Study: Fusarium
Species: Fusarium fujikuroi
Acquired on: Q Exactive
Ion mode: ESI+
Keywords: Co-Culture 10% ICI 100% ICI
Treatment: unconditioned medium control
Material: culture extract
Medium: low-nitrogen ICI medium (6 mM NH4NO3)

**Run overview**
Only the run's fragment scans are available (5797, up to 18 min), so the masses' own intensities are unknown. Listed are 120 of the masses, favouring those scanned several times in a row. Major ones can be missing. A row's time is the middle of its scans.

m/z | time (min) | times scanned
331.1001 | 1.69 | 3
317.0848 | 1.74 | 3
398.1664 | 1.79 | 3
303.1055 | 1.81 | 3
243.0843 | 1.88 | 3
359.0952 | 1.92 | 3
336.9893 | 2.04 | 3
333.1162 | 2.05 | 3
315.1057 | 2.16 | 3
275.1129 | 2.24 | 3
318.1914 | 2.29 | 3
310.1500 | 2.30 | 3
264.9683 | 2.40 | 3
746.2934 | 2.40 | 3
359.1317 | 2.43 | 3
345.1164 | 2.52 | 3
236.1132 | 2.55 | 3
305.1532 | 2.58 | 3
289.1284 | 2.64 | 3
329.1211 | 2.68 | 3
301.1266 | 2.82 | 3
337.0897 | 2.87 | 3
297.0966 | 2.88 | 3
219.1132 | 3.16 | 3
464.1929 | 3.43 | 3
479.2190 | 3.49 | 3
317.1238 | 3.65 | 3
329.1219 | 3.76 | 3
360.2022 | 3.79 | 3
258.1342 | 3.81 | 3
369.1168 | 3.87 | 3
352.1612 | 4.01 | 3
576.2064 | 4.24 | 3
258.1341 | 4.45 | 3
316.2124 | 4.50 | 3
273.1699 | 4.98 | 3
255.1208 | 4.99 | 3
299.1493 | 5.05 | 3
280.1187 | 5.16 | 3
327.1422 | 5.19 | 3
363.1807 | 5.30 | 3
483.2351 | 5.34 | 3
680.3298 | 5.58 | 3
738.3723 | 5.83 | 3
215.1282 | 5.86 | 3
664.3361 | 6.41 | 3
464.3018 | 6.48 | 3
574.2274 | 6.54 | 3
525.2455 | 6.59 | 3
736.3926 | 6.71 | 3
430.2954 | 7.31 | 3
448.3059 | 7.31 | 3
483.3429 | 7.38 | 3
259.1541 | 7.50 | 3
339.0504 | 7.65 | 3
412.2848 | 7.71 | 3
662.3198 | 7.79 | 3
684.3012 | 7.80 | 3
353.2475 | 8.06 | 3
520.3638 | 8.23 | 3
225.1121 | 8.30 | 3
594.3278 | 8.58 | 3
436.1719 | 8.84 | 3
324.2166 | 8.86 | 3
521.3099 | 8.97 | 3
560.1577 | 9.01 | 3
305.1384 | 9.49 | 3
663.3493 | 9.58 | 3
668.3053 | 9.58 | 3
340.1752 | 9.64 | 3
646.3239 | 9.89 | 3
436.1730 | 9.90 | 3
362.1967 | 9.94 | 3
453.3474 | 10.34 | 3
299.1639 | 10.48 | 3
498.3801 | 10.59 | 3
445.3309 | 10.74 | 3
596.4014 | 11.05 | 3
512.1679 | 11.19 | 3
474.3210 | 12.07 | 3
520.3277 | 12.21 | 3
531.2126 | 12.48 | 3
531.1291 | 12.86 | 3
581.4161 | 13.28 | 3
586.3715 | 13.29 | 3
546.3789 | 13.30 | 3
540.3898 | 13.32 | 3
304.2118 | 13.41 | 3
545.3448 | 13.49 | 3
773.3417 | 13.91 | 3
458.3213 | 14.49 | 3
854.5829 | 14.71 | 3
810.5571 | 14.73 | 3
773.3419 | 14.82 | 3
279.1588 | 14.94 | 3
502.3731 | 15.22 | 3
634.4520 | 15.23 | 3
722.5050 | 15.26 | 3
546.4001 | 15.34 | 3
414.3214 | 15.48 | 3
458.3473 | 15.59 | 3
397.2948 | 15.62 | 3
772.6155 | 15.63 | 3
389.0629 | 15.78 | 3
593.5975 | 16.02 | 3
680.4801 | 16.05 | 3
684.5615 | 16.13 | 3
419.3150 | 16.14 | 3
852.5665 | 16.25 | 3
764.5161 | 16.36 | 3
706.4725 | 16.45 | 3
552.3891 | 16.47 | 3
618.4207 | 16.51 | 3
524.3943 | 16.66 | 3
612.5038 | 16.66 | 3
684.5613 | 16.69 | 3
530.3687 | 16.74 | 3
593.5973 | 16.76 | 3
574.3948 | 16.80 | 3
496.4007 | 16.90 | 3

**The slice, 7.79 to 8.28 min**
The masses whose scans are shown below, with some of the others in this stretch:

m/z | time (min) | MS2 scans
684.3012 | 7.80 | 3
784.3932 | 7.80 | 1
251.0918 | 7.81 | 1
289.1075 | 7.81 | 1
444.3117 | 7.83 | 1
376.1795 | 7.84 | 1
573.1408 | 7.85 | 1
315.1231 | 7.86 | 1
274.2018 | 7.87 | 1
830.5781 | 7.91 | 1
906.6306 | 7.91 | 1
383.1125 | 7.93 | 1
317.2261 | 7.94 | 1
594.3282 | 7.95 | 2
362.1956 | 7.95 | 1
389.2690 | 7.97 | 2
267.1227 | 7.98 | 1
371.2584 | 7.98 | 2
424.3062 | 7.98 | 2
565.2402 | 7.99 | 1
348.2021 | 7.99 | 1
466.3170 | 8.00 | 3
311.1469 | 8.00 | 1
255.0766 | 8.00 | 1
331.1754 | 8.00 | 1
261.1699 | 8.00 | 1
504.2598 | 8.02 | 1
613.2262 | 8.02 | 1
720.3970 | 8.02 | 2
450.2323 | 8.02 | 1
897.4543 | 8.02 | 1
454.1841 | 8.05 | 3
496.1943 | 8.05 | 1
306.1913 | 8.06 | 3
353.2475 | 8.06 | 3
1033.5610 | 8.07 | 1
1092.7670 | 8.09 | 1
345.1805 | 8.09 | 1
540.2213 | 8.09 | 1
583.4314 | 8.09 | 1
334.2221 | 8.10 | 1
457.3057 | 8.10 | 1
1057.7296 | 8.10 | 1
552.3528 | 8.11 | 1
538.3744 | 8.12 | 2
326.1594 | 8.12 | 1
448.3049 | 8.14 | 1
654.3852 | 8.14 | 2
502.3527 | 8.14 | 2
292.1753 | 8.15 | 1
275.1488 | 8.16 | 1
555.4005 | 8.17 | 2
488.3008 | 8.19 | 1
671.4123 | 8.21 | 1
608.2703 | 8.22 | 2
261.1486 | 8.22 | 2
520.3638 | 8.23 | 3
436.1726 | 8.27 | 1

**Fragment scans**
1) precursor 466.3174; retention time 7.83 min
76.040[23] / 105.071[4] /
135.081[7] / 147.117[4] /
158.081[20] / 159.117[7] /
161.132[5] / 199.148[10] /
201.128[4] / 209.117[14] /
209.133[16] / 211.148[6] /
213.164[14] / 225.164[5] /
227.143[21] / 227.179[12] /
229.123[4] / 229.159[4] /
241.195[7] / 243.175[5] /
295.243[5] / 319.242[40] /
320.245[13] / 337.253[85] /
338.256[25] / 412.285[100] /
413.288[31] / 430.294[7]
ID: Level 3: C26H43NO6 | [M+H]+ | glycocholic acid or isomer | CC(CCC(=O)NCC(=O)O)C1CCC2C3C(O)CC4CC(O)CCC4(C)C3CC(O)C12C. (Lipids and lipid-like molecules > Steroids and steroid derivatives).
Peak formulas, by exact mass: 76.040 C2H6NO2+ | 105.071 C8H9+ | 147.117 C11H15+ | 158.081 C7H12NO3+ | 159.117 C12H15+ | 161.132 C12H17+ | 199.148 C15H19+ | 209.133 C16H17+ | 211.148 C16H19+ | 213.164 C16H21+ | 225.164 C17H21+ | 227.143 C16H19O+ | 241.195 C18H25+ | 243.175 C17H23O+ | 319.242 C24H31+ | 337.253 C24H33O+ | 412.285 C26H38NO3+ loss of 3 H2O | 430.294 C26H40NO4+ loss of 2 H2O

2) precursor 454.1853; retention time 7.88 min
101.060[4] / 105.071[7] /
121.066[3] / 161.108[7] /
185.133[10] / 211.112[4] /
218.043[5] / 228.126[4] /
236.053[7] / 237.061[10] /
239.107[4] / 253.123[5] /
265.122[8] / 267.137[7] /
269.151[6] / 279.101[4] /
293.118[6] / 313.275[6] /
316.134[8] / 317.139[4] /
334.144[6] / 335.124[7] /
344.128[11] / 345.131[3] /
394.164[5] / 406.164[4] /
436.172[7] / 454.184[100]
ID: Tentative formulas, best first: C17H32N3O9S+ 0.11. Small ions: 161.108 C10H13N2+, 121.066 C8H9O+, 105.071 C8H9+, 101.060 C5H9O2+.

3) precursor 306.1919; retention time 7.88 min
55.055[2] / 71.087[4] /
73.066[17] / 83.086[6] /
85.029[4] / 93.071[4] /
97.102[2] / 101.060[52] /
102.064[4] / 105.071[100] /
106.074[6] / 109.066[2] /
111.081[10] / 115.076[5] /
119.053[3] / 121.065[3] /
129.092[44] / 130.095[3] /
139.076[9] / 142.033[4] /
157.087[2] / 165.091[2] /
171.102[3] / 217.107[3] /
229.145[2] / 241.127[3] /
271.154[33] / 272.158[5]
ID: Likely formula C14H24O6 ([M+NH4]+, ion C14H28NO6+). Estimated probability 0.96.
Peak formulas, by exact mass: 71.087 C5H11+ | 73.066 C4H9O+ | 83.086 C6H11+ | 85.029 C4H5O2+ | 93.071 C7H9+ | 101.060 C5H9O2+ | 105.071 C8H9+ | 111.081 C7H11O+ | 115.076 C6H11O2+ | 129.092 C7H13O2+ | 139.076 C8H11O2+ | 271.154 C14H23O5+ loss of H2O + NH3

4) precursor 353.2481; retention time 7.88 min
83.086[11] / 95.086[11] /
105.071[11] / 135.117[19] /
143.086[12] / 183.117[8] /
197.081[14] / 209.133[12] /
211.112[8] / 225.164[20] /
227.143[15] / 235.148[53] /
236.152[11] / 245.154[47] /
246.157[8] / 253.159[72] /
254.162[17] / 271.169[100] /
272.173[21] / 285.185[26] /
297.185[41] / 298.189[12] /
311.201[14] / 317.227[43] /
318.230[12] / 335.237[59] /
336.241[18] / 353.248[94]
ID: The ion is C24H33O2+. Estimated probability 0.99. Likely class: Steroids and steroid derivatives. May be an in-source fragment.
Peak formulas, by exact mass: 83.086 C6H11+ | 95.086 C7H11+ | 105.071 C8H9+ | 135.117 C10H15+ | 143.086 C11H11+ | 183.117 C14H15+ | 209.133 C16H17+ | 211.112 C15H15O+ | 225.164 C17H21+ | 227.143 C16H19O+ | 235.148 C18H19+ | 245.154 C16H21O2+ | 253.159 C18H21O+ | 271.169 C18H23O2+ loss of C6H10 | 285.185 C19H25O2+ loss of C5H8 | 297.185 C20H25O2+ loss of C4H8 | 311.201 C21H27O2+ loss of C3H6 | 317.227 C24H29+ loss of 2 H2O | 335.237 C24H31O+ loss of H2O | 353.248 C24H33O2+ precursor

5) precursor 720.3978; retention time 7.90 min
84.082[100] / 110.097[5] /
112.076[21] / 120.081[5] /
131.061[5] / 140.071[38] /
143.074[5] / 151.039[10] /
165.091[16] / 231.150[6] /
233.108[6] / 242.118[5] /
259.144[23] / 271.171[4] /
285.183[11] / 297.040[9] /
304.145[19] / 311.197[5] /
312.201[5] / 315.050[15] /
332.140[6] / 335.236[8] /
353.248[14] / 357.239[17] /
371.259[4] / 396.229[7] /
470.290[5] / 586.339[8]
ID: Small ions: 120.081 C8H10N+, 112.076 C6H10NO+, 84.082 C5H10N+.

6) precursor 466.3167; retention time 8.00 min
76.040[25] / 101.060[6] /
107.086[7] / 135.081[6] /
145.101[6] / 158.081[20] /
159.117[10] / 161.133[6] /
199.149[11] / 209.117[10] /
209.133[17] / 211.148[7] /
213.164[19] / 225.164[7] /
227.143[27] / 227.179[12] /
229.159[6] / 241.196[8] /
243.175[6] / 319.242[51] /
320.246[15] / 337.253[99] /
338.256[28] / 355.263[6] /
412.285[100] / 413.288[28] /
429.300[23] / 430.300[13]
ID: Formula C26H43NO6, ion [M+H]+. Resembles glycocholic acid (CC(CCC(=O)NCC(=O)O)C1CCC2C3C(O)CC4CC(O)CCC4(C)C3CC(O)C12C) but not peak for peak; possibly an isomer. Compound class: Lipids and lipid-like molecules > Steroids and steroid derivatives.
Peak formulas, by exact mass: 76.040 C2H6NO2+ | 107.086 C8H11+ | 145.101 C11H13+ | 158.081 C7H12NO3+ | 159.117 C12H15+ | 161.133 C12H17+ | 199.149 C15H19+ | 209.133 C16H17+ | 211.148 C16H19+ | 213.164 C16H21+ | 225.164 C17H21+ | 227.143 C16H19O+ | 229.159 C16H21O+ | 241.196 C18H25+ | 319.242 C24H31+ | 337.253 C24H33O+ | 355.263 C24H35O2+ | 412.285 C26H38NO3+ loss of 3 H2O

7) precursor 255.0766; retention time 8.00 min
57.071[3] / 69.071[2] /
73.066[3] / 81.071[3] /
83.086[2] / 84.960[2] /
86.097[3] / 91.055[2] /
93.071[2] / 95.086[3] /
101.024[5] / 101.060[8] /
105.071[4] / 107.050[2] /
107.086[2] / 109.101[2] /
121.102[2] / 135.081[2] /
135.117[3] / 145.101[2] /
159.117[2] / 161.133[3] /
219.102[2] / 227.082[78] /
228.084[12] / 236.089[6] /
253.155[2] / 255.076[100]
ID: Tentative composition C14H11N2O3+. Estimated probability 0.60.
Peak formulas, by exact mass: 101.024 C4H5O3+ | 227.082 C13H11N2O2+ loss of CO | 255.076 C14H11N2O3+ precursor

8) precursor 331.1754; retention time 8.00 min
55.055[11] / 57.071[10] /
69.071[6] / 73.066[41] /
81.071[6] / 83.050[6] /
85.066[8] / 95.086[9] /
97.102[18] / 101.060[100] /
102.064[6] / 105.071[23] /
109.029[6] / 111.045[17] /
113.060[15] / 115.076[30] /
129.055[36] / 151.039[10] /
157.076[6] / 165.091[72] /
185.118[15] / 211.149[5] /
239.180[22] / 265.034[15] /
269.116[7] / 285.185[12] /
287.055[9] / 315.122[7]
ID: The ion is C16H27O7+. Another ion of the same compound would help confirm this. Estimated probability 0.90.
Peak formulas, by exact mass: 55.055 C4H7+ | 57.071 C4H9+ | 69.071 C5H9+ | 73.066 C4H9O+ | 81.071 C6H9+ | 83.050 C5H7O+ | 85.066 C5H9O+ | 95.086 C7H11+ | 97.102 C7H13+ | 101.060 C5H9O2+ | 105.071 C8H9+ | 109.029 C6H5O2+ | 111.045 C6H7O2+ | 113.060 C6H9O2+ | 115.076 C6H11O2+ | 129.055 C6H9O3+ | 151.039 C8H7O3+ | 165.091 C10H13O2+ | 185.118 C10H17O3+

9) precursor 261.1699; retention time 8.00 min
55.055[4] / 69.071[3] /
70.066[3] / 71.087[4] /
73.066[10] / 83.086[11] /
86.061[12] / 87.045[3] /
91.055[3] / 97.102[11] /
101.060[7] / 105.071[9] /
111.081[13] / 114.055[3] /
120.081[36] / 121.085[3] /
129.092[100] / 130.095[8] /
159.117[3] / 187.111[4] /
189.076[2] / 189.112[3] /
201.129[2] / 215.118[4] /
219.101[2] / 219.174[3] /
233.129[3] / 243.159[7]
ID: Small ions: 120.081 C8H10N+, 101.060 C5H9O2+, 97.102 C7H13+, 86.061 C4H8NO+, 83.086 C6H11+, 73.066 C4H9O+.

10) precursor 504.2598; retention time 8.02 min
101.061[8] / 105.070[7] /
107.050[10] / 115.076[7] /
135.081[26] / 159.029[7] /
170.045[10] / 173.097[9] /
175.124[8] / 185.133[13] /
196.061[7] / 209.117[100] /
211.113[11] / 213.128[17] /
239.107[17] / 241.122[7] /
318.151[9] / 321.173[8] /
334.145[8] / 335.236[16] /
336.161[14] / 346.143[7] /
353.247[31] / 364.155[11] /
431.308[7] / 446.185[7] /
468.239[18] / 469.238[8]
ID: Neutral losses: 2 H2O to 468.239. Small ions: 107.050 C7H7O+, 105.070 C8H9+, 101.061 C5H9O2+.

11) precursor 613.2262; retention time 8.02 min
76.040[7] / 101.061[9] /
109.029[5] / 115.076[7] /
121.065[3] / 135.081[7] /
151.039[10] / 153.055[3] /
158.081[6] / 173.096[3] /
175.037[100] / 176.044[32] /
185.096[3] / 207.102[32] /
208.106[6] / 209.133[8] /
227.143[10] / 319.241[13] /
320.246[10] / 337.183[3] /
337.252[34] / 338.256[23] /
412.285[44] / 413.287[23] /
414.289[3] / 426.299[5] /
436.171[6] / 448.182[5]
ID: Small ions: 115.076 C6H11O2+, 101.061 C5H9O2+, 76.040 C2H6NO2+.

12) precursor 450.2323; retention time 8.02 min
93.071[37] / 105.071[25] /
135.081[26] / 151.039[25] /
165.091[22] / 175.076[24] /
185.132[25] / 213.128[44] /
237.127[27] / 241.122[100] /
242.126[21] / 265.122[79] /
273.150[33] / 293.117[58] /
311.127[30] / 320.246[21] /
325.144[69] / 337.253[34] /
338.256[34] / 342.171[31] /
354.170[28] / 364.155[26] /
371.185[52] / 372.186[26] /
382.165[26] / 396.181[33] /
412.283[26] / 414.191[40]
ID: Small ions: 105.071 C8H9+, 93.071 C7H9+.

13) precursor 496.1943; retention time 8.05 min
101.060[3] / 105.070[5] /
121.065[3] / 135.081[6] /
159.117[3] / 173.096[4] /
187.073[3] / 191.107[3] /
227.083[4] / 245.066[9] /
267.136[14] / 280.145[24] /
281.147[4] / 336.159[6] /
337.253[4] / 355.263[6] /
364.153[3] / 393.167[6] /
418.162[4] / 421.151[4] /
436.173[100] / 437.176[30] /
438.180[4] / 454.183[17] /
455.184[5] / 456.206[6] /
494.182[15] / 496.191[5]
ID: Likely formula C25H31NO8 ([M+Na]+, ion C25H31NNaO8+). Estimated probability 0.92.
Peak formulas, by exact mass: 105.070 C8H9+ | 135.081 C9H11O+ | 173.096 C12H13O+ | 245.066 C10H13O7+ | 267.136 C16H20NaO2+ | 280.145 C17H21NaO2+• | 393.167 C22H26NaO5+ | 418.162 C23H25NNaO5+ loss of C2H6O3 | 436.173 C23H27NNaO6+ loss of C2H4O2 | 454.183 C23H29NNaO7+ loss of C2H2O | 456.206 C25H30NO7+ loss of HNaO | 496.191 C25H31NNaO8+ precursor

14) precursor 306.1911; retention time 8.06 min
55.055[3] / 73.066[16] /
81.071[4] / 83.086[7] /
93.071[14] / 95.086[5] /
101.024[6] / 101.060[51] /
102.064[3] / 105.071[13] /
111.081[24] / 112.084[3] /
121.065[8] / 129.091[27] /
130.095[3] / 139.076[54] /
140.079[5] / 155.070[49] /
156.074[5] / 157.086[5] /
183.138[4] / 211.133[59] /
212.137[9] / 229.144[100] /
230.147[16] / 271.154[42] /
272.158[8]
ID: Likely formula C14H24O6 ([M+NH4]+, ion C14H28NO6+). Estimated probability 0.99.
Peak formulas, by exact mass: 73.066 C4H9O+ | 83.086 C6H11+ | 93.071 C7H9+ | 95.086 C7H11+ | 101.024 C4H5O3+ | 101.060 C5H9O2+ | 105.071 C8H9+ | 111.081 C7H11O+ | 121.065 C8H9O+ | 129.091 C7H13O2+ | 139.076 C8H11O2+ | 155.070 C8H11O3+ | 157.086 C8H13O3+ | 211.133 C12H19O3+ | 229.144 C12H21O4+ loss of C2H7NO2 | 271.154 C14H23O5+ loss of H2O + NH3

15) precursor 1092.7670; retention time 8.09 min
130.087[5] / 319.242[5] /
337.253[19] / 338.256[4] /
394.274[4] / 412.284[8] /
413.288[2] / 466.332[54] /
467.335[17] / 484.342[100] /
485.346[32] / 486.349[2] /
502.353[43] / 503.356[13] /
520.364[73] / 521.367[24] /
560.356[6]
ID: Likely formula C30H51NO7 ([2M+NH4]+, ion C60H106N3O14+). Another ion of the same compound would help confirm this. Estimated probability 0.76.
Peak formulas, by exact mass: 130.087 C6H12NO2+ | 319.242 C24H31+ | 337.253 C24H33O+

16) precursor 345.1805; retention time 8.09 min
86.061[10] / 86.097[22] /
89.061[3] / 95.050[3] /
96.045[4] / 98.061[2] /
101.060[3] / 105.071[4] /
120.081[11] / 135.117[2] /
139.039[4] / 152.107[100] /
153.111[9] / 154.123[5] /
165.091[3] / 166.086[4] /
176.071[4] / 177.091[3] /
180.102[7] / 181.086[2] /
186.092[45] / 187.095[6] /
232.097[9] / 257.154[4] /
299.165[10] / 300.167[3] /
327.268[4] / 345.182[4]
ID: Likely formula C19H24N2O4 ([M+H]+, ion C19H25N2O4+). Estimated probability 0.80. Likely class: Carboxylic acids and derivatives.
Peak formulas, by exact mass: 86.061 C4H8NO+ | 86.097 C5H12N+ | 105.071 C8H9+ | 120.081 C8H10N+ | 139.039 C7H7O3+ | 152.107 C9H14NO+ | 154.123 C9H16NO+ | 176.071 C10H10NO2+ | 180.102 C10H14NO2+ | 186.092 C12H12NO+ | 232.097 C13H14NO3+ | 345.182 C19H25N2O4+ precursor

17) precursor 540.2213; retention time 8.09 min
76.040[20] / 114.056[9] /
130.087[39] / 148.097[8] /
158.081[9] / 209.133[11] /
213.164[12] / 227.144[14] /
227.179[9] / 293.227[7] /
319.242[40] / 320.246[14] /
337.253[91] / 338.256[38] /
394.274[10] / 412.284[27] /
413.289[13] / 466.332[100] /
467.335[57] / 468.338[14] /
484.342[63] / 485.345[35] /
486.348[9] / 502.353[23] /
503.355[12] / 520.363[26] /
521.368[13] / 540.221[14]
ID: Small ions: 148.097 C6H14NO3+, 114.056 C5H8NO2+, 76.040 C2H6NO2+.

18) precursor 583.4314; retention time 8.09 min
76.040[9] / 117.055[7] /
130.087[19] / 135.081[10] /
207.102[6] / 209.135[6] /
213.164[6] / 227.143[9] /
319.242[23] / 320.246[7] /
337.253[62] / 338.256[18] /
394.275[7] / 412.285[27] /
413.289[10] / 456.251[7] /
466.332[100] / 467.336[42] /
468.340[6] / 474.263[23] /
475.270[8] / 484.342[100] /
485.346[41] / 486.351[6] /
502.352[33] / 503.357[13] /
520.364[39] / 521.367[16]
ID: Tentative formulas, best first: C32H59N2O7+ 0.26. Small ions: 130.087 C6H12NO2+, 117.055 C5H9O3+, 76.040 C2H6NO2+.

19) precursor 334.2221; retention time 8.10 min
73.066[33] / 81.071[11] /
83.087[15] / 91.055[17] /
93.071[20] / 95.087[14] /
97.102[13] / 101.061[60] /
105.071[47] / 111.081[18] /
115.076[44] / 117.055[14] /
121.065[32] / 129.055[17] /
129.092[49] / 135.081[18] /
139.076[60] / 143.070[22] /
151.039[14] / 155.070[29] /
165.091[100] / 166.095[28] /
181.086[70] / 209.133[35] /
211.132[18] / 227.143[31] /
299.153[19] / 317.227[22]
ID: Tentative formulas, best first: C16H32NO6+ 0.45. Small ions: 117.055 C5H9O3+, 111.081 C7H11O+, 105.071 C8H9+, 101.061 C5H9O2+, 97.102 C7H13+, 95.087 C7H11+, 93.071 C7H9+, 91.055 C7H7+, 83.087 C6H11+, 81.071 C6H9+, 73.066 C4H9O+.

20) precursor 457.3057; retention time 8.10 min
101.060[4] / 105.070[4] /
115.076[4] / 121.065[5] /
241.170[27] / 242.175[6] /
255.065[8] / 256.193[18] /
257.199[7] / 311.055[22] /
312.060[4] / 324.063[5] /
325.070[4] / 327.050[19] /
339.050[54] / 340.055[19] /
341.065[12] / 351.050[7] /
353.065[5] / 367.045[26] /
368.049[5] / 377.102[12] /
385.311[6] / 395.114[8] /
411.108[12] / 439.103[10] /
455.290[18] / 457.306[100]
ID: Small ions: 121.065 C8H9O+, 105.070 C8H9+, 101.060 C5H9O2+.

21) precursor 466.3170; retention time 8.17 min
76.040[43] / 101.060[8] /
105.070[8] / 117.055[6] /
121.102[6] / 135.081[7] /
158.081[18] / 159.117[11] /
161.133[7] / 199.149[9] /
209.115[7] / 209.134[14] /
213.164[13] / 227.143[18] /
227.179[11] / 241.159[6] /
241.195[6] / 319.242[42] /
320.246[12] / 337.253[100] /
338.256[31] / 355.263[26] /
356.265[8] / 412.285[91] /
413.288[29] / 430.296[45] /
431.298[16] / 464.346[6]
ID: Tentative: glycocholic acid (C26H43NO6, [M+H]+), CC(CCC(=O)NCC(=O)O)C1CCC2C3C(O)CC4CC(O)CCC4(C)C3CC(O)C12C, or a close isomer. The isomer glycohyocholic acid (CC(CCC(=O)NCC(=O)O)C1CCC2C3C(O)C(O)C4CC(O)CCC4(C)C3CCC12C) fits about as well. Belongs to Lipids and lipid-like molecules / Steroids and steroid derivatives.
Peak formulas, by exact mass: 76.040 C2H6NO2+ | 105.070 C8H9+ | 121.102 C9H13+ | 158.081 C7H12NO3+ | 159.117 C12H15+ | 161.133 C12H17+ | 199.149 C15H19+ | 209.134 C16H17+ | 213.164 C16H21+ | 227.143 C16H19O+ | 227.179 C17H23+ | 241.195 C18H25+ | 319.242 C24H31+ | 337.253 C24H33O+ | 355.263 C24H35O2+ | 412.285 C26H38NO3+ loss of 3 H2O | 430.296 C26H40NO4+ loss of 2 H2O

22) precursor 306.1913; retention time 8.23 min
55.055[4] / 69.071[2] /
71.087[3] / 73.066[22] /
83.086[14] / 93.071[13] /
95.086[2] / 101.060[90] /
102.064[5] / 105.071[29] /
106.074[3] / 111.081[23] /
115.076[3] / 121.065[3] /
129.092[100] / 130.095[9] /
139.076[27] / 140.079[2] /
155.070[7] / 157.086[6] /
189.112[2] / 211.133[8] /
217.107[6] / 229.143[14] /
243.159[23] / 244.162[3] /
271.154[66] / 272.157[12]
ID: Likely formula C14H24O6 ([M+NH4]+, ion C14H28NO6+). Estimated probability 0.97.
Peak formulas, by exact mass: 73.066 C4H9O+ | 83.086 C6H11+ | 93.071 C7H9+ | 101.060 C5H9O2+ | 105.071 C8H9+ | 111.081 C7H11O+ | 129.092 C7H13O2+ | 139.076 C8H11O2+ | 155.070 C8H11O3+ | 157.086 C8H13O3+ | 211.133 C12H19O3+ | 217.107 C10H17O5+ loss of C4H11NO | 229.143 C12H21O4+ loss of C2H7NO2 | 243.159 C13H23O4+ loss of CH5NO2 | 271.154 C14H23O5+ loss of H2O + NH3

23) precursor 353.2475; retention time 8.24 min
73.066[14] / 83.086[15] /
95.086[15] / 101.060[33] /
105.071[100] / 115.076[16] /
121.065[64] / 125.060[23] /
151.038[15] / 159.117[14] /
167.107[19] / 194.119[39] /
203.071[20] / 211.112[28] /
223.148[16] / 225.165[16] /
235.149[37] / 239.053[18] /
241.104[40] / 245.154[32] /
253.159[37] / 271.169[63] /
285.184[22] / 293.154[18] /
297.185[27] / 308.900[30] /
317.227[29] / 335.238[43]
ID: The ion is C24H33O2+. Estimated probability 0.99.
Peak formulas, by exact mass: 73.066 C4H9O+ | 83.086 C6H11+ | 95.086 C7H11+ | 101.060 C5H9O2+ | 105.071 C8H9+ | 115.076 C6H11O2+ | 121.065 C8H9O+ | 125.060 C7H9O2+ | 159.117 C12H15+ | 167.107 C10H15O2+ | 211.112 C15H15O+ | 223.148 C17H19+ | 225.165 C17H21+ | 235.149 C18H19+ | 245.154 C16H21O2+ | 253.159 C18H21O+ | 271.169 C18H23O2+ loss of C6H10 | 285.184 C19H25O2+ loss of C5H8 | 297.185 C20H25O2+ loss of C4H8 | 317.227 C24H29+ loss of 2 H2O | 335.238 C24H31O+ loss of H2O

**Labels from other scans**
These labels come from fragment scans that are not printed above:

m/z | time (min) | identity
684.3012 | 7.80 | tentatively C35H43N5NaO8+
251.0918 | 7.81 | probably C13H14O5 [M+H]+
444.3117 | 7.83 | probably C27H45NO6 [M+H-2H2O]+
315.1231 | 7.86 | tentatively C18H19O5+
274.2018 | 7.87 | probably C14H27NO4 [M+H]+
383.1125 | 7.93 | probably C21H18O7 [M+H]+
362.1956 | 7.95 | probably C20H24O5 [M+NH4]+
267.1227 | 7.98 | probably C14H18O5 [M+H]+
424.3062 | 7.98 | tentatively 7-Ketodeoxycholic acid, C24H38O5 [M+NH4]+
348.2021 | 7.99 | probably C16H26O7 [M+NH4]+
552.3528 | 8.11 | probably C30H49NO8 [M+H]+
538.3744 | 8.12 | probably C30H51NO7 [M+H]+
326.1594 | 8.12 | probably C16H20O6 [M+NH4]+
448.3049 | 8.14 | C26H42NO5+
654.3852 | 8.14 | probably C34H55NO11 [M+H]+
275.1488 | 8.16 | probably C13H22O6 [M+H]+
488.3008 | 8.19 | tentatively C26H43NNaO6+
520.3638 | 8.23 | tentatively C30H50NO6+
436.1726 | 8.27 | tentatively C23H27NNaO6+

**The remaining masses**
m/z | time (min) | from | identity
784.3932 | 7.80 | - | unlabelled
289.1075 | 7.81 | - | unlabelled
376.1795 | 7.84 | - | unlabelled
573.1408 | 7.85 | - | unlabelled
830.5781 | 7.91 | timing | probably [2M+NH4]+ of the molecule that gives 424.3062 (tentatively 7-Ketodeoxycholic acid)
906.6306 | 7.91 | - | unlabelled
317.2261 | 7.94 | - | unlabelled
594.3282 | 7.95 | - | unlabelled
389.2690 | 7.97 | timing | probably [M+H-H2O]+ of the molecule that gives 424.3062 (tentatively 7-Ketodeoxycholic acid)
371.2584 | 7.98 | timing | probably [M+H-2H2O]+ of the molecule that gives 424.3062 (tentatively 7-Ketodeoxycholic acid)
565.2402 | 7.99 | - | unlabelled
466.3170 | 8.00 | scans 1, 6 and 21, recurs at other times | tentatively glycocholic acid or an isomer, C26H43NO6 [M+H]+ (perhaps background, or a peak's tail)
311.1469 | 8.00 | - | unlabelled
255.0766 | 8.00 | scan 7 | tentatively C14H11N2O3+
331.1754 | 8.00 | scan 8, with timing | probably [M+H]+ of the molecule that gives 348.2021 (C16H26O7)
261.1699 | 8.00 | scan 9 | unlabelled
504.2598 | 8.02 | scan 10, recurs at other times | unlabelled (perhaps background, or a peak's tail)
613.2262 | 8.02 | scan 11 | unlabelled
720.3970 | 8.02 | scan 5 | unlabelled
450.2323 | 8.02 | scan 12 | unlabelled
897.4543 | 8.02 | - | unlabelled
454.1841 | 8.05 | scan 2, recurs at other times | unlabelled (perhaps background, or a peak's tail)
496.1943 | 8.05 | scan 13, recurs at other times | probably C25H31NO8 [M+Na]+ (perhaps background, or a peak's tail)
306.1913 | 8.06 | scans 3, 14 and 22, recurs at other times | probably C14H24O6 [M+NH4]+ (perhaps background, or a peak's tail)
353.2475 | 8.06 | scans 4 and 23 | C24H33O2+
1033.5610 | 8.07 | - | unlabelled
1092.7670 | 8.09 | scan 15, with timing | probably [2M+NH4]+ of the molecule that gives 538.3744 (C30H51NO7)
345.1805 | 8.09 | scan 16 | probably C19H24N2O4 [M+H]+
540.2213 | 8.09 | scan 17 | unlabelled
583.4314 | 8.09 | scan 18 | unlabelled
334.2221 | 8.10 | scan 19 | unlabelled
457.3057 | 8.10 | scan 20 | unlabelled
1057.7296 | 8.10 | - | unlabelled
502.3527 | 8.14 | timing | probably [M+H-2H2O]+ of the molecule that gives 538.3744 (C30H51NO7)
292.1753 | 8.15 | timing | probably [M+NH4]+ of the molecule that gives 275.1488 (C13H22O6)
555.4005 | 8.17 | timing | probably [M+NH4]+ of the molecule that gives 538.3744 (C30H51NO7)
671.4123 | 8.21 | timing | probably [M+NH4]+ of the molecule that gives 654.3852 (C34H55NO11)
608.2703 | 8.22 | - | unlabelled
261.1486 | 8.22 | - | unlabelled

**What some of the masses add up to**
- At 7.98 min, 4 masses probably come from one molecule, tentatively 7-Ketodeoxycholic acid (C24H38O5): 424.3062 [M+NH4]+, 389.2690 [M+H-H2O]+, 371.2584 [M+H-2H2O]+ and 830.5781 [2M+NH4]+.
- At 7.99 min, 2 masses probably come from one molecule, C16H26O7: 348.2021 [M+NH4]+ and 331.1754 [M+H]+.
- At 8.12 min, 4 masses probably come from one molecule, C30H51NO7: 538.3744 [M+H]+, 555.4005 [M+NH4]+, 502.3527 [M+H-2H2O]+ and 1092.7670 [2M+NH4]+.
- At 8.14 min, 2 masses probably come from one molecule, C34H55NO11: 654.3852 [M+H]+ and 671.4123 [M+NH4]+.
- At 8.16 min, 2 masses probably come from one molecule, C13H22O6: 275.1488 [M+H]+ and 292.1753 [M+NH4]+.